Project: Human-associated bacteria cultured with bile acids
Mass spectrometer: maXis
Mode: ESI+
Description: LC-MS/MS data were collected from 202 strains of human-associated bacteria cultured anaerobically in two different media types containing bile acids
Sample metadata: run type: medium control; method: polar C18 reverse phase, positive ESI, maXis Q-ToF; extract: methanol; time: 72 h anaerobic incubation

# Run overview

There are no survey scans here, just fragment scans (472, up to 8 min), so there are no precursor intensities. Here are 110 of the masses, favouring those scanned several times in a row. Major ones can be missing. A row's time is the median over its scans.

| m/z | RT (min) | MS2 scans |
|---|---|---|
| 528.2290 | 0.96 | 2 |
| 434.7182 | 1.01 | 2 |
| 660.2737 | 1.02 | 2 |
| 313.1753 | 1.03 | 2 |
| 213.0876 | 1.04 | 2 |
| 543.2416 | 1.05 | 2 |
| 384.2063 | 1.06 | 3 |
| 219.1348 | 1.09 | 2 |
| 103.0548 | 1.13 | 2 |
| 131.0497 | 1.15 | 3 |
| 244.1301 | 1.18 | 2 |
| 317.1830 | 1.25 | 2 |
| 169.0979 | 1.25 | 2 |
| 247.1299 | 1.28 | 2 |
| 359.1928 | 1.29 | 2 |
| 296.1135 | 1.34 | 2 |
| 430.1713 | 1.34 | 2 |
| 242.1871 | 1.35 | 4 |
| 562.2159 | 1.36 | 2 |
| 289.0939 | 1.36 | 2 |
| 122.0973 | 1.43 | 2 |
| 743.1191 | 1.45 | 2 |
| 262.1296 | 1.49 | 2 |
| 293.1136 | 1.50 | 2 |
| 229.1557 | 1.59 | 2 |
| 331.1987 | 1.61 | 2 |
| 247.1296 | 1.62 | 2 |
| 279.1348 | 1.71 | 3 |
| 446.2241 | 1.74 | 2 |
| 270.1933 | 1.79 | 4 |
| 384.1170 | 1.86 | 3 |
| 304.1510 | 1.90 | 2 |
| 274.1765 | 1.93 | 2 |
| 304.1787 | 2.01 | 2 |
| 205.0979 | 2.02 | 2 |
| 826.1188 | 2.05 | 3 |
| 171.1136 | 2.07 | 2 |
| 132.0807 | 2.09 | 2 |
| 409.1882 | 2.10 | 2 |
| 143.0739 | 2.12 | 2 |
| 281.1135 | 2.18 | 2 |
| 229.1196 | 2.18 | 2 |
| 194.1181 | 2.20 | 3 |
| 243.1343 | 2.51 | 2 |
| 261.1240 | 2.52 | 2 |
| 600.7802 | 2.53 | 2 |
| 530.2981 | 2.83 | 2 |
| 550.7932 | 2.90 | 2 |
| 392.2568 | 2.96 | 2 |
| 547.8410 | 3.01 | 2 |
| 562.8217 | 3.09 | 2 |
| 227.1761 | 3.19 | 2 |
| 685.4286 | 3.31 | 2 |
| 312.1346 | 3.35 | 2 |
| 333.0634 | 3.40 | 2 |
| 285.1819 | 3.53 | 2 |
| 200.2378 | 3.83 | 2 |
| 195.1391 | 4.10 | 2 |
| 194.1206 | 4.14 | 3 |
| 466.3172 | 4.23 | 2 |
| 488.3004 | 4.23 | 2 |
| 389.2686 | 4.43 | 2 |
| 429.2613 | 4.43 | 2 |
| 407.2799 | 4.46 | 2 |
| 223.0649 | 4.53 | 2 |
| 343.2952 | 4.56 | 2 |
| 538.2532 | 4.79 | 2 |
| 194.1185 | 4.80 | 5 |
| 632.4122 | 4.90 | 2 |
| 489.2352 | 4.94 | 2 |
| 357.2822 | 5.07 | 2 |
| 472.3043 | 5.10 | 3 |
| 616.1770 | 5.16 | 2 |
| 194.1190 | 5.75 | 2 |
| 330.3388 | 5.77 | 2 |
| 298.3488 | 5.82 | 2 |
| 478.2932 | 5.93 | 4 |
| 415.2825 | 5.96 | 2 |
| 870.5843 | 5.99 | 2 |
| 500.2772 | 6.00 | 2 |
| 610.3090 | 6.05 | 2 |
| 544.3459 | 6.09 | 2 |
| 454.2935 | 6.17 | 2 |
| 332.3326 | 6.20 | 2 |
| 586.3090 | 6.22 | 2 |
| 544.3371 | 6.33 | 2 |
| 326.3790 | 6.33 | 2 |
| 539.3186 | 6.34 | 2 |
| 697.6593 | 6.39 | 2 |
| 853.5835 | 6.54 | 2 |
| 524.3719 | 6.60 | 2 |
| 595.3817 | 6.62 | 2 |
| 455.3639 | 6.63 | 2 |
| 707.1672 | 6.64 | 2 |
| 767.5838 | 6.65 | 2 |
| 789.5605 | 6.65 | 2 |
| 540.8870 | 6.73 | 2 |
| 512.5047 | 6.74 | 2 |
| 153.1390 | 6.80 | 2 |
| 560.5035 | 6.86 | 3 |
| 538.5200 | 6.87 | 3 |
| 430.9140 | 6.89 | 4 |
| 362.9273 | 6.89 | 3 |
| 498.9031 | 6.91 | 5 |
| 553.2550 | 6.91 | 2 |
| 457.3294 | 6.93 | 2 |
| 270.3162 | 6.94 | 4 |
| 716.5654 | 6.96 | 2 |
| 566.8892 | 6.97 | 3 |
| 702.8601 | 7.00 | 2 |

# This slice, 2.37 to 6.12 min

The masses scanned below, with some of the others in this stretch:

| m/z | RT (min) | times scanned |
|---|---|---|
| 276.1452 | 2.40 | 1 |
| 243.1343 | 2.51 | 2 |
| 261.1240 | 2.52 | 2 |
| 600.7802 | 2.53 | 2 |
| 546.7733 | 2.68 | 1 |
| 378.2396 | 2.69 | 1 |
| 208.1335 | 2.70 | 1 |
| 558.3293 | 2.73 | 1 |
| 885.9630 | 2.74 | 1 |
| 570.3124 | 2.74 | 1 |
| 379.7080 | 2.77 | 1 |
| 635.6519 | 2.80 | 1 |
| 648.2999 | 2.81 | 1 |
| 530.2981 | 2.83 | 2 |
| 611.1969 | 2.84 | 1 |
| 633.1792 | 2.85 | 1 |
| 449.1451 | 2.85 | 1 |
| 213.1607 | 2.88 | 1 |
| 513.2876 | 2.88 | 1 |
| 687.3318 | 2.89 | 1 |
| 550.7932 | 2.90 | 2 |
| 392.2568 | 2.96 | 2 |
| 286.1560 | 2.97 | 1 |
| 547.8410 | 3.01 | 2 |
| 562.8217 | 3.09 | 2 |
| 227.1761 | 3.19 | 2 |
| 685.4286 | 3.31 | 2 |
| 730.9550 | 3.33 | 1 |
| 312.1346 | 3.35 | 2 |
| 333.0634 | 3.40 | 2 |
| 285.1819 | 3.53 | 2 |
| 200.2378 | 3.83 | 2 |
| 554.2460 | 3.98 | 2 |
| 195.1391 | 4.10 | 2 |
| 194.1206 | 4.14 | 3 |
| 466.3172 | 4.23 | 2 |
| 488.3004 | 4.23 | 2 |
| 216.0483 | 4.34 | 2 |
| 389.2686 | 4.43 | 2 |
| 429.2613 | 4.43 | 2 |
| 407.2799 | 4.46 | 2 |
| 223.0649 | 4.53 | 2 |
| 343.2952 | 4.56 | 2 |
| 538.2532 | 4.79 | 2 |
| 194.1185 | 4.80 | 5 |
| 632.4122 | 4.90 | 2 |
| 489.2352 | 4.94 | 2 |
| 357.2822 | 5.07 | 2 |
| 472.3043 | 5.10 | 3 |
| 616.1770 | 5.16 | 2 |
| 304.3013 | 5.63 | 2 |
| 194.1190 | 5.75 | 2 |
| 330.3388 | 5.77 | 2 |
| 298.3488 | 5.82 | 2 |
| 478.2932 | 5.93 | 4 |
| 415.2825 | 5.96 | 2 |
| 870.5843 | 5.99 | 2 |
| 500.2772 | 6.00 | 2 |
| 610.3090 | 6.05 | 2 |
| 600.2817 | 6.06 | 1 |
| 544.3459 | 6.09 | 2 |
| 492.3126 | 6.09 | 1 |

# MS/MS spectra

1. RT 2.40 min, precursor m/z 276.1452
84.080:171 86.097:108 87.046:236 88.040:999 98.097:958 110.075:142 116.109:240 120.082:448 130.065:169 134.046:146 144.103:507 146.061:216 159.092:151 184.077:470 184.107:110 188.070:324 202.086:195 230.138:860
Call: Neutral losses: C5H8O4 to 144.103. Formula candidates: C12H22NO6+ 0.81. If right, neutral C12H21NO6, [M+H]+. If C12H22NO6+: peaks explained: 230.138 C11H20NO4+, 188.070 C11H10NO2+, 146.061 C9H8NO+, 144.103 C7H14NO2+, 134.046 C4H8NO4+, 130.065 C9H8N+, 120.082 C8H10N+, 116.109 C6H14NO+, 98.097 C6H12N+, 88.040 C3H6NO2+, 87.046 C4H7O2+, 86.097 C5H12N+, 84.080 C5H10N+. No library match.

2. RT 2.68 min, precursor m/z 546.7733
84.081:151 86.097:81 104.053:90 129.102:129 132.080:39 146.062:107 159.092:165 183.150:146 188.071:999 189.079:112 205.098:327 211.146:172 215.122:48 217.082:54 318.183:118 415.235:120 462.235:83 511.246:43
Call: Fragments with one fitting formula: 86.097 C5H12N+, 84.081 C5H10N+. Often a marker: 84.081 (lysine or pipecolate immonium); isomers are possible. Formula: undetermined. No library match.

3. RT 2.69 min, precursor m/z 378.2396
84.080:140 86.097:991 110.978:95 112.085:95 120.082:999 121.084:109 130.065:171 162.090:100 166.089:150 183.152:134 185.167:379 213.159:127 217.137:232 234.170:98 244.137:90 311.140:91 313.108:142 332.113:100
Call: Tentatively Leu-Val-Phe, CC(C)CC(N)C(=O)NC(C(=O)NC(Cc1ccccc1)C(=O)O)C(C)C or a related isomer (C20H31N3O4, [M+H]+).
Peaks:
  m/z 84.080 C5H10N+
  m/z 86.097 C5H12N+
  m/z 120.082 C8H10N+
  m/z 130.065 C9H8N+
  m/z 185.167 C10H21N2O+
  m/z 213.159 C11H21N2O2+
  m/z 234.170 C11H24NO4+
Chance of each structure for C20H31N3O4 [M+H]+:
  Leu-Val-Phe, CC(C)CC(N)C(=O)NC(C(=O)NC(Cc1ccccc1)C(=O)O)C(C)C, p=20%
  Ile-Val-Phe, CCC(C)C(N)C(=O)NC(C(=O)NC(Cc1ccccc1)C(=O)O)C(C)C, p=6%
  Val-Ile-Phe, CCC(C)C(NC(=O)C(N)C(C)C)C(=O)NC(Cc1ccccc1)C(=O)O, p=5%
  Leu-Phe-Val, CC(C)CC(N)C(=O)NC(Cc1ccccc1)C(=O)NC(C(=O)O)C(C)C, p=4%
  CCCC(NC(=O)C(N)CC(C)C)C(=O)NC(Cc1ccccc1)C(=O)O (in silico), p=3%
  other, p=62%

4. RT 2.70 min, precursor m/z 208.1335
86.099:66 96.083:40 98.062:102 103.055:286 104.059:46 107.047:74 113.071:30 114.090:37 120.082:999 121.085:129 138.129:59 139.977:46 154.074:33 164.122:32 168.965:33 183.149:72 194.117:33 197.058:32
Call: The ion is C12H18NO2+. A better scan would help confirm this.
Peaks:
  m/z 103.055 C8H7+
  m/z 120.082 C8H10N+
  m/z 138.129 C9H16N+

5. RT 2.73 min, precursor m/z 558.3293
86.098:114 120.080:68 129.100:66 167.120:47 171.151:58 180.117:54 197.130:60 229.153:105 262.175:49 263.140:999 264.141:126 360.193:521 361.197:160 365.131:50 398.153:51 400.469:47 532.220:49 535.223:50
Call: Ion formula probably C29H44N5O6+.
Peaks:
  m/z 120.080 C8H10N+
  m/z 171.151 C9H19N2O+
  m/z 197.130 C10H17N2O2+
  m/z 262.175 C11H24N3O4+
  m/z 263.140 C14H19N2O3+
  m/z 360.193 C19H26N3O4+
Chance of each structure for C29H43N5O6 [M+H]+:
  CC(C)C(N)C(=O)NC(C(=O)N1CCCC1C(=O)N1CCCC1C(=O)NC(Cc1ccccc1)C(=O)O)C(C)C, p=7%
  CC=C(NC(=O)C(N)C(C)CC)C(=O)NC(C(=O)N1CCCC1C(=O)NC(Cc1ccccc1)C(=O)O)C(C)C (in silico), p=3%
  other, p=90%

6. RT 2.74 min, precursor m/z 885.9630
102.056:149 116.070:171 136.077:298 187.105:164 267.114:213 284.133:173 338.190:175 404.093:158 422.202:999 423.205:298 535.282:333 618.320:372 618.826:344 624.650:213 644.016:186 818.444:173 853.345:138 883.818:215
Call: Fragments with one fitting formula: 136.077 C8H10NO+, 116.070 C5H10NO2+, 102.056 C4H8NO2+. Often a marker: 136.077 (tyrosine immonium); isomers are possible. Formula: undetermined. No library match.

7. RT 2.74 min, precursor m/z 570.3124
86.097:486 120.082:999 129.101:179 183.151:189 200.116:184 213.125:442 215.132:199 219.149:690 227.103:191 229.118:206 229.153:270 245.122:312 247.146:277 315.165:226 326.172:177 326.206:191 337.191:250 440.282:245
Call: Fragments with one fitting formula: 120.082 C8H10N+, 86.097 C5H12N+. Often a marker: 120.082 (phenylalanine immonium), 86.097 (leucine or isoleucine immonium); isomers are possible. Formula: undetermined. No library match.

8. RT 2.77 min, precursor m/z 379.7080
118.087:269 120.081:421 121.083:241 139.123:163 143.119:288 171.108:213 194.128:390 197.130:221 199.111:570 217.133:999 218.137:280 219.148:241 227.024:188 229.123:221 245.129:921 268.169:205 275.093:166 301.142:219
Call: Fragments with one fitting formula: 120.081 C8H10N+, 118.087 C5H12NO2+. Often a marker: 120.081 (phenylalanine immonium); isomers are possible. Formula: undetermined. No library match.

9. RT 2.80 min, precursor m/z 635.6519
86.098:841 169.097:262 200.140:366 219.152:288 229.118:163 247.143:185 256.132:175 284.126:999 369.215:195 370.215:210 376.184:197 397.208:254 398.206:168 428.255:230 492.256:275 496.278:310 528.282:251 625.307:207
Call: Fragments with one fitting formula: 86.098 C5H12N+. Often a marker: 86.098 (leucine or isoleucine immonium); isomers are possible. Formula: undetermined. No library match.

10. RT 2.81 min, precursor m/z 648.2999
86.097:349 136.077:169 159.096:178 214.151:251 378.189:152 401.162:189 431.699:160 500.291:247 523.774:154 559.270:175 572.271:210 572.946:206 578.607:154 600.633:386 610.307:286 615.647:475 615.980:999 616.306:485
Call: Fragments with one fitting formula: 136.077 C8H10NO+, 86.097 C5H12N+. Often a marker: 136.077 (tyrosine immonium), 86.097 (leucine or isoleucine immonium); isomers are possible. Formula: undetermined. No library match.

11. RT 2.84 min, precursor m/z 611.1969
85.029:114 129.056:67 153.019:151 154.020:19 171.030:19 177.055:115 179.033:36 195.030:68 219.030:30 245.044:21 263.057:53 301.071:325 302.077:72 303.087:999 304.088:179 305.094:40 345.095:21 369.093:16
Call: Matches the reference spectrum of Hesperidin. Formula C28H34O15, ion [M+H]+, structure COc1ccc(C2CC(=O)c3c(O)cc(OC4OC(COC5OC(C)C(O)C(O)C5O)C(O)C(O)C4O)cc3O2)cc1O. Alternative with the same formula: Neohesperidin (COc1ccc(C2CC(=O)c3c(O)cc(OC4OC(CO)C(O)C(O)C4OC4OC(C)C(O)C(O)C4O)cc3O2)cc1O). Belongs to Flavonoids.
Peaks:
  m/z 85.029 C4H5O2+
  m/z 129.056 C6H9O3+
  m/z 153.019 C7H5O4+
  m/z 171.030 C7H7O5+
  m/z 177.055 C10H9O3+
  m/z 195.030 C9H7O5+
  m/z 219.030 C11H7O5+
  m/z 245.044 C13H9O5+
  m/z 263.057 C13H11O6+
  m/z 301.071 C16H13O6+
  m/z 303.087 C16H15O6+
  m/z 345.095 C18H17O7+

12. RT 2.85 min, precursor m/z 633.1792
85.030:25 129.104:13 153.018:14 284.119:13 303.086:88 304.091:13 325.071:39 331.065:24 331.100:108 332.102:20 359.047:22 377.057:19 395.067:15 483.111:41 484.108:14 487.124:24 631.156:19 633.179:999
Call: Appears at about the same time as scan 11, and the two masses fit one molecule, C28H34O15, as [M+H]+ there and [M+Na]+ here. [M+Na]+ of C28H34O15; probably Hesperidin, COc1ccc(C2CC(=O)c3c(O)cc(OC4OC(COC5OC(C)C(O)C(O)C5O)C(O)C(O)C4O)cc3O2)cc1O or a near isomer. Likely class: Flavonoids.
Peaks:
  m/z 85.030 C4H5O2+
  m/z 153.018 C7H5O4+
  m/z 633.179 precursor
Chance of each structure for C28H34O15 [M+Na]+:
  Hesperidin, COc1ccc(C2CC(=O)c3c(O)cc(OC4OC(COC5OC(C)C(O)C(O)C5O)C(O)C(O)C4O)cc3O2)cc1O, p=30%
  Neohesperidin, COc1ccc(C2CC(=O)c3c(O)cc(OC4OC(CO)C(O)C(O)C4OC4OC(C)C(O)C(O)C4O)cc3O2)cc1O, p=10%
  COc1cc(C2CC(=O)c3c(O)cc(OC4OC(CO)C(O)C(O)C4OC4OC(C)C(O)C(O)C4O)cc3O2)ccc1O, p=4%
  other, p=56%

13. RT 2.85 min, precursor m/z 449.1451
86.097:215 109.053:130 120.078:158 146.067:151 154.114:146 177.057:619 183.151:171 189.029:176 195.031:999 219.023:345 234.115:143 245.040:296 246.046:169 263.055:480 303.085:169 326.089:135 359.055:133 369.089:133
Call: Neutral losses: C6H10O4 to 303.085. Fragments with one fitting formula: 86.097 C5H12N+. Often a marker: 86.097 (leucine or isoleucine immonium); isomers are possible. Formula: undetermined. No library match.

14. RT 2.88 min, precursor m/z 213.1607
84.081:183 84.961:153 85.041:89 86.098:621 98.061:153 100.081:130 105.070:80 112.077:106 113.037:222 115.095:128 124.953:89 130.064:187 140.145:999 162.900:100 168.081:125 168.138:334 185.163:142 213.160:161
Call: Ion formula probably C11H21N2O2+. Likely class: Carboxylic acids and derivatives.
Peaks:
  m/z 84.081 C5H10N+
  m/z 85.041 C3H5N2O+
  m/z 86.098 C5H12N+
  m/z 98.061 C5H8NO+
  m/z 105.070 C8H9+
  m/z 112.077 C6H10NO+
  m/z 140.145 C9H18N+
  m/z 168.138 C10H18NO+
  m/z 213.160 precursor
Chance of each structure for C11H20N2O2 [M+H]+:
  Brivaracetam, CCCC1CC(=O)N(C(CC)C(N)=O)C1, p=6%
  3-[(2S)-butan-2-yl]-6-propan-2-ylpiperazine-2,5-dione, CCC(C)C1NC(=O)C(C(C)C)NC1=O, p=4%
  other, p=90%

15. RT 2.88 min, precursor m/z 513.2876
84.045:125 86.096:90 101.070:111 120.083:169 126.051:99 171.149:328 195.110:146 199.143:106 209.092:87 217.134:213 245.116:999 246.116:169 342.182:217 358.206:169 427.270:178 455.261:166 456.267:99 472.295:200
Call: Fragments with one fitting formula: 86.096 C5H12N+, 84.045 C4H6NO+. Formula: undetermined. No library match.

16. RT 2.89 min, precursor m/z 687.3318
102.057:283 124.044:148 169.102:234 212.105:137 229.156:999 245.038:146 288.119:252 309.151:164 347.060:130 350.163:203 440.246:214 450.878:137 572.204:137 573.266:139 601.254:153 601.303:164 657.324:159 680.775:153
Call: Neutral losses: CH2O to 657.324. Fragments with one fitting formula: 169.102 C13H13+. Formula: undetermined. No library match.

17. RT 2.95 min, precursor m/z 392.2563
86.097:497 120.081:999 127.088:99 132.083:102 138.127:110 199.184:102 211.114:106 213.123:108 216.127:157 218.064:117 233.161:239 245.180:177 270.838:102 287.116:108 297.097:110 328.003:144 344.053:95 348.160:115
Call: C21H34N3O4+; most likely C21H33N3O4 as [M+H]+. No structure assigned. A better scan would help confirm this.
Peaks:
  m/z 86.097 C5H12N+
  m/z 120.081 C8H10N+
  m/z 127.088 C6H11N2O+
  m/z 132.083 C9H10N+
  m/z 138.127 C9H16N+
  m/z 213.123 C10H17N2O3+
Chance of each structure for C21H33N3O4 [M+H]+:
  Leu-Phe-Leu, CC(C)CC(N)C(=O)NC(Cc1ccccc1)C(=O)NC(CC(C)C)C(=O)O, p=14%
  Leu-Leu-Phe, CC(C)CC(N)C(=O)NC(CC(C)C)C(=O)NC(Cc1ccccc1)C(=O)O, p=7%
  Ile-Phe-Ile, CCC(C)C(N)C(=O)NC(Cc1ccccc1)C(=O)NC(C(=O)O)C(C)CC, p=5%
  Phe-Ile-Leu, CCC(C)C(NC(=O)C(N)Cc1ccccc1)C(=O)NC(CC(C)C)C(=O)O, p=5%
  Phe-Ile-Ile, CCC(C)C(NC(=O)C(NC(=O)C(N)Cc1ccccc1)C(C)CC)C(=O)O, p=4%
  other, p=65%

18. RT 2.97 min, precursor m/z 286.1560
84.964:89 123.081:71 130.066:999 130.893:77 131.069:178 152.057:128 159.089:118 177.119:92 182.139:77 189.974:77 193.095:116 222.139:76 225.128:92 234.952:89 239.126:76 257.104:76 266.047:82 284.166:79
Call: Ion formula probably C16H20N3O2+.
Peaks:
  m/z 123.081 C8H11O+
  m/z 130.066 C9H8N+

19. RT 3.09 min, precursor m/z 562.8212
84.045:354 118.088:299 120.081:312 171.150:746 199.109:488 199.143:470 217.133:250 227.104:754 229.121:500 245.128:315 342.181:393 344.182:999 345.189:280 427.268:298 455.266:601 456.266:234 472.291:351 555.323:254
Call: Fragments with one fitting formula: 120.081 C8H10N+, 84.045 C4H6NO+. Often a marker: 120.081 (phenylalanine immonium), 84.045 (glutamate or glutamine fragment); isomers are possible. Formula: undetermined. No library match.

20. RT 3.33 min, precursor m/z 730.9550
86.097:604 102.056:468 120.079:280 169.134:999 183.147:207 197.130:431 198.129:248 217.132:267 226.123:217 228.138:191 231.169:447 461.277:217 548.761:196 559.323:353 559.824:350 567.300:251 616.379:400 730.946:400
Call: Fragments with one fitting formula: 102.056 C4H8NO2+, 86.097 C5H12N+. Often a marker: 86.097 (leucine or isoleucine immonium); isomers are possible. Formula: undetermined. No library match.

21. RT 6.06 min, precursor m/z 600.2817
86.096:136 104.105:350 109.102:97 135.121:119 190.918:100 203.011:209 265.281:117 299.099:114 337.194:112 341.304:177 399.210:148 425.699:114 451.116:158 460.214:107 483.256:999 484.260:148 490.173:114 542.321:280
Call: Fragments with one fitting formula: 109.102 C8H13+, 86.096 C5H12N+. Formula: undetermined. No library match.

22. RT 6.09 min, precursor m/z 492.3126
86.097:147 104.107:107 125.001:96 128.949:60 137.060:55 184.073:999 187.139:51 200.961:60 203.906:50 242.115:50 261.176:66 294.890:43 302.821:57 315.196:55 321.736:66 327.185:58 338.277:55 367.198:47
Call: C24H47NO7P+; most likely C24H46NO7P as [M+H]+. No structure assigned. Likely class: Glycerophospholipids. A better scan would help confirm this.
Peaks:
  m/z 86.097 C5H12N+
  m/z 104.107 C5H14NO+
  m/z 125.001 C2H6O4P+
  m/z 137.060 C8H9O2+
  m/z 184.073 C5H15NO4P+
  m/z 242.115 C8H21NO5P+
  m/z 315.196 C13H32O6P+

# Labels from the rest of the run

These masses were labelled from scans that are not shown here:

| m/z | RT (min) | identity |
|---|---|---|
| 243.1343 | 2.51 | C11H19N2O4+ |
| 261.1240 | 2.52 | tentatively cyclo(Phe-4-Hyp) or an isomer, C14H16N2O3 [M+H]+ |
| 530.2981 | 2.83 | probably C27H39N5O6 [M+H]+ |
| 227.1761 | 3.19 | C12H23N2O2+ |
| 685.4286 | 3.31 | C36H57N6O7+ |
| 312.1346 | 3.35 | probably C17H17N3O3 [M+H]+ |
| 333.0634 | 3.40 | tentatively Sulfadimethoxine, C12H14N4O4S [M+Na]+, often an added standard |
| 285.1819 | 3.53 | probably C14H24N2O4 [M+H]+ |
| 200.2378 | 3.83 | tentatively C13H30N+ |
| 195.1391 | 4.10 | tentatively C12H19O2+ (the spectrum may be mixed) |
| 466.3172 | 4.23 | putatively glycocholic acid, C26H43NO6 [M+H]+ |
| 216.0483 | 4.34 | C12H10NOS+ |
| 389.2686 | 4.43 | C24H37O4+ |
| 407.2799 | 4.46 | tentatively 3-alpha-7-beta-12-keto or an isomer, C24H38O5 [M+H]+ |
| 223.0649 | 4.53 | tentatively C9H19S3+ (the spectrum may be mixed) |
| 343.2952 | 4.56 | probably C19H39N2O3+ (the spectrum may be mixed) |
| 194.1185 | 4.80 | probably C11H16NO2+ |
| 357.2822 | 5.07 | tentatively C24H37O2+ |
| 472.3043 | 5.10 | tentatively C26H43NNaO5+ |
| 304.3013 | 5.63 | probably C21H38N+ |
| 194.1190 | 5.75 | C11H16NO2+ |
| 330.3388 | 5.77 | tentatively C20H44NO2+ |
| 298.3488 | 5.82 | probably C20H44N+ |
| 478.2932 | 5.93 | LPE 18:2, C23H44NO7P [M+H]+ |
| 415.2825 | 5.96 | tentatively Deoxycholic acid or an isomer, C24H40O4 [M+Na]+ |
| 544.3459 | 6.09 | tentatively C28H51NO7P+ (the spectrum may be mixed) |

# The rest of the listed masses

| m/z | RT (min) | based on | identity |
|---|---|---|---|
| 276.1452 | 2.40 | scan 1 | unassigned |
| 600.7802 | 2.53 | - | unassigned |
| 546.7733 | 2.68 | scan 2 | unassigned |
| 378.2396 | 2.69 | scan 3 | tentatively Leu-Val-Phe or an isomer, C20H31N3O4 [M+H]+ |
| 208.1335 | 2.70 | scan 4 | probably C12H18NO2+ |
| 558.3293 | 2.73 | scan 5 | tentatively C29H44N5O6+ |
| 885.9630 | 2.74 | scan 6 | unassigned |
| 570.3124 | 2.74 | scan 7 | unassigned |
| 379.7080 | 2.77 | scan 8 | unassigned |
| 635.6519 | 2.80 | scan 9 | unassigned |
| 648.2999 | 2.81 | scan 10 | unassigned |
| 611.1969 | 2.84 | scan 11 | putatively Hesperidin or an isomer, C28H34O15 [M+H]+ |
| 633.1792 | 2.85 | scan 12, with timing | probably [M+Na]+ of the molecule that gives 611.1969 (putatively Hesperidin or an isomer) |
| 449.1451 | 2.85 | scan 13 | unassigned |
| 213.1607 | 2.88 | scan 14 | tentatively C11H21N2O2+ |
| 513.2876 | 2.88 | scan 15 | unassigned |
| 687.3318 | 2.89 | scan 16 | unassigned |
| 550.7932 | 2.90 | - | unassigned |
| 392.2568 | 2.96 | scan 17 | probably C21H33N3O4 [M+H]+ |
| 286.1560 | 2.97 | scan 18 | tentatively C16H20N3O2+ |
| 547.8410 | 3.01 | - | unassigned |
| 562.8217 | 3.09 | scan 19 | unassigned |
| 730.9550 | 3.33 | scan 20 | unassigned |
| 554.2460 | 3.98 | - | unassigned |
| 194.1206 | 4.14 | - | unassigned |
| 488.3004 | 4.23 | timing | probably [M+Na]+ of the molecule that gives 466.3172 (putatively glycocholic acid) |
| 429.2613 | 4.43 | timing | probably [M+Na]+ of the molecule that gives 407.2799 (tentatively 3-alpha-7-beta-12-keto or an isomer) |
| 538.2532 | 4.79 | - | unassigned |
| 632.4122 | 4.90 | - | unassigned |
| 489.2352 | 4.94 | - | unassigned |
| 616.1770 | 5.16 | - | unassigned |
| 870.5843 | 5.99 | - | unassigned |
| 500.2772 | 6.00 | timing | probably [M+Na]+ of the molecule that gives 478.2932 (LPE 18:2) |
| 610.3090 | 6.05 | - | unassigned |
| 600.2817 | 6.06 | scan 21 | unassigned |
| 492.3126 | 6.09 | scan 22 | probably C24H46NO7P [M+H]+ |

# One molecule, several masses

- At 2.84 min, 2 masses probably come from one molecule, putatively Hesperidin or an isomer (C28H34O15): 611.1969 [M+H]+ and 633.1792 [M+Na]+.
- At 4.23 min, 2 masses probably come from one molecule, putatively glycocholic acid (C26H43NO6): 466.3172 [M+H]+ and 488.3004 [M+Na]+.
- At 4.46 min, 2 masses probably come from one molecule, tentatively 3-alpha-7-beta-12-keto or an isomer (C24H38O5): 407.2799 [M+H]+ and 429.2613 [M+Na]+.
- At 5.93 min, 2 masses probably come from one molecule, LPE 18:2 (C23H44NO7P): 478.2932 [M+H]+ and 500.2772 [M+Na]+.